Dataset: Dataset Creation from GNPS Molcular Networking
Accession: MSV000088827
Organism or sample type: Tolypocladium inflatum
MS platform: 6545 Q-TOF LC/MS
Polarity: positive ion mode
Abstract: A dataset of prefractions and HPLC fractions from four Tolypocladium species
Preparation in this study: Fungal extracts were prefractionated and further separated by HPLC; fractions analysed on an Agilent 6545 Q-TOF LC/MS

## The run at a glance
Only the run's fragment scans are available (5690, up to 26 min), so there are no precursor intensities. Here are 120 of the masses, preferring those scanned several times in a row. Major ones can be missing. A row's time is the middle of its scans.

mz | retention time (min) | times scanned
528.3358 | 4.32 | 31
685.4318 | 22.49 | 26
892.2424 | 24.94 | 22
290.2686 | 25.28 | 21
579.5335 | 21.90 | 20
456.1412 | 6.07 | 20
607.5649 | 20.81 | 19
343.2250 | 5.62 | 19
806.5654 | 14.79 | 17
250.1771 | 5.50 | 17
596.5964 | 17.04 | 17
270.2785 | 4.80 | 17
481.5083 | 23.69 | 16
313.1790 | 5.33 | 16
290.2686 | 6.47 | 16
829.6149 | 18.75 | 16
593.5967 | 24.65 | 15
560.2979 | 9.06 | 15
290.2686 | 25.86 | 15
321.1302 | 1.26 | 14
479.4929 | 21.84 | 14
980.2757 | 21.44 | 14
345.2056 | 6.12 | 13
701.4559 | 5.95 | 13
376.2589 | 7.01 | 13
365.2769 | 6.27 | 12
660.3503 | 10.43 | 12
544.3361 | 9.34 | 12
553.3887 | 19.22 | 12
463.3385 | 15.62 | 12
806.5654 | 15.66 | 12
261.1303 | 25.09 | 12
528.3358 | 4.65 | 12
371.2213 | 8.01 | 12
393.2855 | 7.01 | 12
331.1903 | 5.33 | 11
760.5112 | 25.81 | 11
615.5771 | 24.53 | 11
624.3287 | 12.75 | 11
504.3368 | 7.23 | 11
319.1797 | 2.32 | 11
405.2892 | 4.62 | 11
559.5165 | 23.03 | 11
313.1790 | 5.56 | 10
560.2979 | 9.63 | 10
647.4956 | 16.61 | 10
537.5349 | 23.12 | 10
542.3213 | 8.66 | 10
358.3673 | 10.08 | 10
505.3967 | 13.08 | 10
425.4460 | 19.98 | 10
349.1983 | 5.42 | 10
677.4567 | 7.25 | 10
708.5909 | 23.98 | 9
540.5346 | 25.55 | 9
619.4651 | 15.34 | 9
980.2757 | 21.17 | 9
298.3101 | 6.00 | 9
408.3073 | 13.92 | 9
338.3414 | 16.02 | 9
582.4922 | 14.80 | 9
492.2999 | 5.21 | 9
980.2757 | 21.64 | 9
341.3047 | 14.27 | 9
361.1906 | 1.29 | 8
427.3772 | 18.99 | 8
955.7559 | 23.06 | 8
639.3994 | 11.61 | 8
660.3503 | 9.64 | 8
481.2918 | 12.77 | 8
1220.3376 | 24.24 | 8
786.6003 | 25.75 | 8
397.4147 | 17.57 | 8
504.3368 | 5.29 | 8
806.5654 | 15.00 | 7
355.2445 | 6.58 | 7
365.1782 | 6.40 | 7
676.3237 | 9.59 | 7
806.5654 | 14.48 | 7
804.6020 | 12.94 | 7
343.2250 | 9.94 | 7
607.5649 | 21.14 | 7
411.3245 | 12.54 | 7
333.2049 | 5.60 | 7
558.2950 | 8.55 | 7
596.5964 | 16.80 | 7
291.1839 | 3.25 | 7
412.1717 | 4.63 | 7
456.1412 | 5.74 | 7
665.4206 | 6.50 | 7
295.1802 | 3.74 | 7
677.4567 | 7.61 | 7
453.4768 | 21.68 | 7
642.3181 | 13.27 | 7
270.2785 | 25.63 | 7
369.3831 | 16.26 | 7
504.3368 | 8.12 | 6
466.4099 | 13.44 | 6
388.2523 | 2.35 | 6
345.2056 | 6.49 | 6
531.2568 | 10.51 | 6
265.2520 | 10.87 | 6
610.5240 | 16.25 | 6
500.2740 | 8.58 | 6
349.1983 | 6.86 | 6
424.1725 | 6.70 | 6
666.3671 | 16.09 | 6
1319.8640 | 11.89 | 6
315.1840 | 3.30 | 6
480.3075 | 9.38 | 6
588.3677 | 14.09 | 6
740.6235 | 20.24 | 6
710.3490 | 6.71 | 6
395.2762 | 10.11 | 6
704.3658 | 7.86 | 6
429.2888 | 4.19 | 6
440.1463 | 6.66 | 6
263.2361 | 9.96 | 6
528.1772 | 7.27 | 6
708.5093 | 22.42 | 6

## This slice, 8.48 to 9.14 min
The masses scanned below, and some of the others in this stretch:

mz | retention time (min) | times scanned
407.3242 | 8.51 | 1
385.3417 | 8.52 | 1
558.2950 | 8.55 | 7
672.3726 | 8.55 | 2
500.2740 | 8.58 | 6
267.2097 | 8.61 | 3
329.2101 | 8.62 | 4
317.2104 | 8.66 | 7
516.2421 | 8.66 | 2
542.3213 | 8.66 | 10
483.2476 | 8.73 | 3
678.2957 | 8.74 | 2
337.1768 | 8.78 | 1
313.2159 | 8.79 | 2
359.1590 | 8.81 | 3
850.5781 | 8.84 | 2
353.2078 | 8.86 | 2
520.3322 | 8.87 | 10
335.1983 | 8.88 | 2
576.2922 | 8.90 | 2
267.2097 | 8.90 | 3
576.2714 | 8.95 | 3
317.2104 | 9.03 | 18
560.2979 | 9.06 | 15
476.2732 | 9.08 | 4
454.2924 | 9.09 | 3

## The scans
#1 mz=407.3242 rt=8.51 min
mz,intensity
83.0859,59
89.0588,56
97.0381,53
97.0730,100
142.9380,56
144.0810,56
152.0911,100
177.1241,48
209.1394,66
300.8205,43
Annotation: Low-mass fragments fit 144.0810 C10H10N+, 83.0859 C6H11+. Formula: undetermined. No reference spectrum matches.

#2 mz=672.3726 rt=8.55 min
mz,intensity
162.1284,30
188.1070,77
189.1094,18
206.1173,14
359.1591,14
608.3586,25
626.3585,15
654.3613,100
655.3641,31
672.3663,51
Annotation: Losses from the precursor: CH2O2 + H2O to 608.3586. Low-mass fragments fit 162.1284 C11H16N+. Formula: undetermined. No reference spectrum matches.

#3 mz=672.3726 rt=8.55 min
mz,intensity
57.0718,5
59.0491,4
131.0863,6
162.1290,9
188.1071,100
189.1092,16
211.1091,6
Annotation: Tentative composition C37H54NO10+.
Annotated peaks:
188.1071 C12H14NO+
162.1290 C11H16N+
131.0863 C10H11+
59.0491 C3H7O+

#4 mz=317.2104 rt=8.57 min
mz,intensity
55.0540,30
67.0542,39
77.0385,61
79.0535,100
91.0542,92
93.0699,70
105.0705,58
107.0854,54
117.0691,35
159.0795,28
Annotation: C20H29O3+; most likely C20H28O3 as [M+H]+. No structure assigned.
Annotated peaks:
117.0691 C9H9+
107.0854 C8H11+
105.0705 C8H9+
93.0699 C7H9+
91.0542 C7H7+
79.0535 C6H7+
77.0385 C6H5+
67.0542 C5H7+
55.0540 C4H7+

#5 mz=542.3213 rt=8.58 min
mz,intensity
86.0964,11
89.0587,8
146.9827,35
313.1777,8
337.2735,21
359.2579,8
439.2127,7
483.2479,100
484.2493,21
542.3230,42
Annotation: C26H50NNaO7P+; most likely C26H50NO7P as [M+Na]+. No structure assigned. Class: Glycerophospholipids.
Annotated peaks:
542.3230 precursor
483.2479 C23H41NaO7P+ (C3H9N lost)
313.1777 C13H30O6P+
146.9827 C2H5NaO4P+
86.0964 C5H12N+

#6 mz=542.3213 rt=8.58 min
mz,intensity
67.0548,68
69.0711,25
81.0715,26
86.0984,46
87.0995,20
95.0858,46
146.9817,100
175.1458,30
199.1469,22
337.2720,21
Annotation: A weak lead: LPC 18:2, C26H50NO7P, [M+Na]+. This scan alone may not settle the call.
Annotated peaks:
337.2720 C19H38NaO3+
146.9817 C2H5NaO4P+
95.0858 C7H11+
67.0548 C5H7+

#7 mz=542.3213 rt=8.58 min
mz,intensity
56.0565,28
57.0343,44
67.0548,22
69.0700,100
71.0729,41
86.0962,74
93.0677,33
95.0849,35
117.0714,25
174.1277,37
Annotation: A weak lead: LPC 18:2, C26H50NO7P, [M+Na]+. This scan alone may not settle the call.
Annotated peaks:
174.1277 C12H16N+
95.0849 C7H11+
86.0962 C5H12N+
69.0700 C5H9+
67.0548 C5H7+
57.0343 C3H5O+

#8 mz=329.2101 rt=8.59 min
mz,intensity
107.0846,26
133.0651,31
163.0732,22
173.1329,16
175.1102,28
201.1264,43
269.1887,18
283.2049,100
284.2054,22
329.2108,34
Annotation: The ion is C21H29O3+.

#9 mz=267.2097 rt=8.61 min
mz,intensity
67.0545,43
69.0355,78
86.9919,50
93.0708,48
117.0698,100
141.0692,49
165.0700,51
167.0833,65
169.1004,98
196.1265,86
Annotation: Low-mass fragments fit 117.0698 C9H9+, 67.0545 C5H7+. Formula: undetermined. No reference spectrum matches.

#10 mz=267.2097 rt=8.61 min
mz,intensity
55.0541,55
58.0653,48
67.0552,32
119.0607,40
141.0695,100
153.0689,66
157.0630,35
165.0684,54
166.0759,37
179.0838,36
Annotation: Tentative composition C20H27+. This scan alone may not settle the call. Much of the strong signal is not assigned to this ion.

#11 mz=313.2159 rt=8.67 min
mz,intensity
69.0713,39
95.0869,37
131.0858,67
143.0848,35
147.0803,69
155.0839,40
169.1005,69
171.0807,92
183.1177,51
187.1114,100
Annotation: The ion is C21H29O2+.
Annotated peaks:
187.1114 C13H15O+
183.1177 C14H15+
171.0807 C12H11O+
147.0803 C10H11O+
131.0858 C10H11+

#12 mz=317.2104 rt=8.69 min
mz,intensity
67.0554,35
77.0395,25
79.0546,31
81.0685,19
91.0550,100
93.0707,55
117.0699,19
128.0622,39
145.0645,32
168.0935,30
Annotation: The ion is C20H29O3+.
Annotated peaks:
168.0935 C13H12+•
145.0645 C10H9O+
128.0622 C10H8+•
117.0699 C9H9+
93.0707 C7H9+
91.0550 C7H7+
79.0546 C6H7+
77.0395 C6H5+

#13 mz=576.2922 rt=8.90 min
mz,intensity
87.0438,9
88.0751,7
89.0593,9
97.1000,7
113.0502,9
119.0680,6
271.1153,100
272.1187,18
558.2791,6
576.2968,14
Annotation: Low-mass fragments fit 89.0593 C4H9O2+, 87.0438 C4H7O2+. Formula: undetermined. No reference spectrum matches.

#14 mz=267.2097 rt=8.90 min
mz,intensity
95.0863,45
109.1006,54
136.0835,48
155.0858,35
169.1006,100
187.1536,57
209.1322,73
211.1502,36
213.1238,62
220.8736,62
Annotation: Tentative composition C20H27+. Much of the strong signal is not assigned to this ion.

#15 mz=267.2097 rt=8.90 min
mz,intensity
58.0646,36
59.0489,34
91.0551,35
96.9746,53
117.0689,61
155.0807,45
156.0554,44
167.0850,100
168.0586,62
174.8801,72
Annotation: Tentative composition C20H27+. This scan alone may not settle the call. Much of the strong signal is not assigned to this ion.

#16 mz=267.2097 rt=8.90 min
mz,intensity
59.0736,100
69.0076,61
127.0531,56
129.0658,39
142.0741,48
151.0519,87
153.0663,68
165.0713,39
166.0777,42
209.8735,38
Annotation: Tentative composition C20H27+. This scan alone may not settle the call. Much of the strong signal is not assigned to this ion.

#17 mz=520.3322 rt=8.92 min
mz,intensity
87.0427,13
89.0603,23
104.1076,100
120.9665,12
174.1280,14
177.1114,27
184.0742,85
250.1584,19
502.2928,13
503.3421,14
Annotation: Low-mass fragments fit 174.1280 C12H16N+, 104.1076 C5H14NO+, 89.0603 C4H9O2+. Formula: undetermined. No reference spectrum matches.

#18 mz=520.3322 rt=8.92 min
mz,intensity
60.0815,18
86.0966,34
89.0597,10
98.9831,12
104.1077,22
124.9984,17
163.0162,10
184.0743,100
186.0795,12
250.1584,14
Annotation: Low-mass fragments fit 104.1077 C5H14NO+, 89.0597 C4H9O2+, 86.0966 C5H12N+, 60.0815 C3H10N+. Formula: undetermined. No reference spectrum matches.

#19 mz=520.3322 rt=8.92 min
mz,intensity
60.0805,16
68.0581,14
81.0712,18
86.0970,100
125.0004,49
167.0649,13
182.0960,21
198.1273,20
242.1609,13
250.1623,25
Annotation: Tentative composition C22H50NO12+. This scan alone may not settle the call.
Annotated peaks:
198.1273 C14H16N+
182.0960 C13H12N+

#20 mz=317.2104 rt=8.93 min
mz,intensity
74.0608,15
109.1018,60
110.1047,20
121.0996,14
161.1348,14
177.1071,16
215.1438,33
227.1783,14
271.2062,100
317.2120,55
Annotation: The ion is C20H29O3+.
Annotated peaks:
317.2120 precursor
271.2062 C19H27O+ (CH2O2 lost)
215.1438 C15H19O+
109.1018 C8H13+

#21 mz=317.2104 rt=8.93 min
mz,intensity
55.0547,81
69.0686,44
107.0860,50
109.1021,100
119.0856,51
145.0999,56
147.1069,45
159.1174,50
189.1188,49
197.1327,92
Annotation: C20H29O3+; most likely C20H28O3 as [M+H]+. No structure assigned.
Annotated peaks:
197.1327 C15H17+
159.1174 C12H15+
119.0856 C9H11+
109.1021 C8H13+
107.0860 C8H11+
55.0547 C4H7+

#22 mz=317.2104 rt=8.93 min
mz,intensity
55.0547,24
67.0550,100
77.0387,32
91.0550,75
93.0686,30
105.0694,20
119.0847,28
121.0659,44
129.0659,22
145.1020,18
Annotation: The ion is C20H29O3+.
Ranked candidates:
PGI2, CCCCCC(O)C=CC1C(O)CC2OC(=CCCCC(=O)O)CC21 as [M+H-2H2O]+ (0.09)
CC12C=CC(=O)C=C1CCC1C2CCC2(C)C1CC(O)C2(C)O as [M+H]+ (0.04)
CC12C=CC(=O)C=C1CCC1C2CCC2(C)C1C(O)CC2(C)O as [M+H]+ (0.04)
not listed (0.83)
Annotated peaks:
145.1020 C11H13+
121.0659 C8H9O+
105.0694 C8H9+
91.0550 C7H7+
77.0387 C6H5+
67.0550 C5H7+
55.0547 C4H7+

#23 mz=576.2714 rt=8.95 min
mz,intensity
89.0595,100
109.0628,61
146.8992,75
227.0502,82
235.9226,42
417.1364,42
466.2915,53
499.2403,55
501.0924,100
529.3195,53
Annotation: Low-mass fragments fit 89.0595 C4H9O2+. Formula: undetermined. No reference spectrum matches.

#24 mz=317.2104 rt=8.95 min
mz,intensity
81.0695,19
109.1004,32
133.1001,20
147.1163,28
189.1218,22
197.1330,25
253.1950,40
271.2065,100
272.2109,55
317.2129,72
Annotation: C20H29O3+; most likely C20H28O3 as [M+H]+. No structure assigned.

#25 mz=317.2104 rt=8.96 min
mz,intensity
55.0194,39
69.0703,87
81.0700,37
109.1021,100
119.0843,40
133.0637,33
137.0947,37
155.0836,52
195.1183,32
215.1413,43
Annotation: C20H29O3+; most likely C20H28O3 as [M+H]+. No structure assigned.

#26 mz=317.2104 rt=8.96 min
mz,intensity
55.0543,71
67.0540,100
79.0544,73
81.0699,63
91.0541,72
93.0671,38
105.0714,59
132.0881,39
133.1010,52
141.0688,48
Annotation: The ion is C20H29O3+.
Annotated peaks:
133.1010 C10H13+
91.0541 C7H7+
81.0699 C6H9+
79.0544 C6H7+
67.0540 C5H7+
55.0543 C4H7+

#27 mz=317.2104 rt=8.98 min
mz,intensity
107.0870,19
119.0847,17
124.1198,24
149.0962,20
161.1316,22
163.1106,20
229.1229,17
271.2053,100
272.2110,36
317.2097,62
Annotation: Losses from the precursor: CH2O2 to 271.2053. Low-mass fragments fit 149.0962 C10H13O+. Formula: undetermined. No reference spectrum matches.

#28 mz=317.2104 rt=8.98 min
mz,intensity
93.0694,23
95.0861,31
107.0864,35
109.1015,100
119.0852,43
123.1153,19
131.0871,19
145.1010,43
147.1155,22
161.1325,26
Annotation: Low-mass fragments fit 161.1325 C12H17+, 145.1010 C11H13+, 119.0852 C9H11+, 109.1015 C8H13+, 107.0864 C8H11+, 95.0861 C7H11+. Formula: undetermined. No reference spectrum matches.

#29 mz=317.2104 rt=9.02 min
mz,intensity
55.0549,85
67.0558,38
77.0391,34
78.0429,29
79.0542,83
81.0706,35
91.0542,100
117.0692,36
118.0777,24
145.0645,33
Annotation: The ion is C20H29O3+.
Ranked candidates:
PGI2, CCCCCC(O)C=CC1C(O)CC2OC(=CCCCC(=O)O)CC21 as [M+H-2H2O]+ (0.08)
15-deoxy-PGJ2, CCCCCC=CC=C1C(=O)C=CC1CC=CCCCC(=O)O as [M+H]+ (0.06)
Prostaglandin H2, CCCCCC(O)C=CC1C2CC(OO2)C1CC=CCCCC(=O)O as [M+H-2H2O]+ (0.06)
not listed (0.80)
Annotated peaks:
145.0645 C10H9O+
118.0777 C9H10+•
117.0692 C9H9+
91.0542 C7H7+
81.0706 C6H9+
79.0542 C6H7+
77.0391 C6H5+
55.0549 C4H7+

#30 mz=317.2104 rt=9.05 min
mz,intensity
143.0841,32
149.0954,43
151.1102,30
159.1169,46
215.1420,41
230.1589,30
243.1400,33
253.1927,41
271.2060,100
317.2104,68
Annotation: C20H29O3+; most likely C20H28O3 as [M+H]+. No structure assigned.

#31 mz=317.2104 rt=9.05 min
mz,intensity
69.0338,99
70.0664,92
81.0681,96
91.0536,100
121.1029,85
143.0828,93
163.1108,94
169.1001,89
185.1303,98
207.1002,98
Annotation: Low-mass fragments fit 69.0338 C4H5O+. Formula: undetermined. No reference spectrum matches.

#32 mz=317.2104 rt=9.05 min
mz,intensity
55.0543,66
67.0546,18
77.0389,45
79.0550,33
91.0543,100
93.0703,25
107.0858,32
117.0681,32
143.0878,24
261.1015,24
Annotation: The ion is C20H29O3+.
Ranked candidates for C20H32O5 [M+H-2H2O]+:
PGI2, CCCCCC(O)C=CC1C(O)CC2OC(=CCCCC(=O)O)CC21 (0.09)
Prostaglandin H2, CCCCCC(O)C=CC1C2CC(OO2)C1CC=CCCCC(=O)O (0.04)
not listed (0.87)
Annotated peaks:
107.0858 C8H11+
93.0703 C7H9+
91.0543 C7H7+
79.0550 C6H7+
77.0389 C6H5+
67.0546 C5H7+
55.0543 C4H7+

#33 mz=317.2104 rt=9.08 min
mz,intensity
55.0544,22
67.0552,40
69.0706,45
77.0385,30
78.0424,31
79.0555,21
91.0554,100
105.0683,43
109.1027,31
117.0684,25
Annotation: The ion is C20H29O3+.

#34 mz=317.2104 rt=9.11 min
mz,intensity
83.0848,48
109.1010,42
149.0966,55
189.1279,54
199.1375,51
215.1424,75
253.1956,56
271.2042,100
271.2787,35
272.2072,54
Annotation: C20H29O3+; most likely C20H28O3 as [M+H]+. No structure assigned.

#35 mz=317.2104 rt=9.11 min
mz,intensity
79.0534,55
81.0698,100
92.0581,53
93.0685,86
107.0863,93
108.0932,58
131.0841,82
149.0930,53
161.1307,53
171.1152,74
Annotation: Low-mass fragments fit 107.0863 C8H11+, 81.0698 C6H9+. Formula: undetermined. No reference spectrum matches.

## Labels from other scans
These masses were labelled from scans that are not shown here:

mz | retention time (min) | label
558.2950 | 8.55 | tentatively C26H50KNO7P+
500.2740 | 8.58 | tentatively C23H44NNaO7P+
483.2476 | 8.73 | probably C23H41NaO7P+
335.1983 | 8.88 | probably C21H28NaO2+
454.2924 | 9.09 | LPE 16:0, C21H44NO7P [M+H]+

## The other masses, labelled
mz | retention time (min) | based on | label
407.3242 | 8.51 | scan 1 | unknown
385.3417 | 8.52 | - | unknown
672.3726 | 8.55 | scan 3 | tentatively C37H54NO10+
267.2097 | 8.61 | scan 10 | tentatively C20H27+ (the spectrum may be mixed)
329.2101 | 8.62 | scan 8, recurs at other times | probably C21H29O3+ (perhaps background, or a peak's tail)
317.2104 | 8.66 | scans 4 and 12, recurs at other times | probably C20H28O3 [M+H]+ (perhaps background, or a peak's tail)
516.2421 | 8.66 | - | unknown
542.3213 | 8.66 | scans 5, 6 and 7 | tentatively LPC 18:2, C26H50NO7P [M+Na]+
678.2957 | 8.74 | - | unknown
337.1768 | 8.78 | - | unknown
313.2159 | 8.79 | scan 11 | C21H29O2+
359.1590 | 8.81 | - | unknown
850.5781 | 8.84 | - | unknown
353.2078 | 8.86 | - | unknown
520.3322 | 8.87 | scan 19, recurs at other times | tentatively C22H50NO12+ (perhaps background, or a peak's tail)
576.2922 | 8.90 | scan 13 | unknown
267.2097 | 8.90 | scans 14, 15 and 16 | tentatively C20H27+ (the spectrum may be mixed)
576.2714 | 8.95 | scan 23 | unknown
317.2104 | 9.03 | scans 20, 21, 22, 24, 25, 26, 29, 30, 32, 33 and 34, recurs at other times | probably C20H28O3 [M+H]+ (perhaps background, or a peak's tail)
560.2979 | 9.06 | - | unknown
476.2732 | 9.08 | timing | probably [M+Na]+ of the molecule that gives 454.2924 (LPE 16:0)

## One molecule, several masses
- At 9.09 min, 2 masses probably come from one molecule, LPE 16:0 (C21H44NO7P): 454.2924 [M+H]+ and 476.2732 [M+Na]+.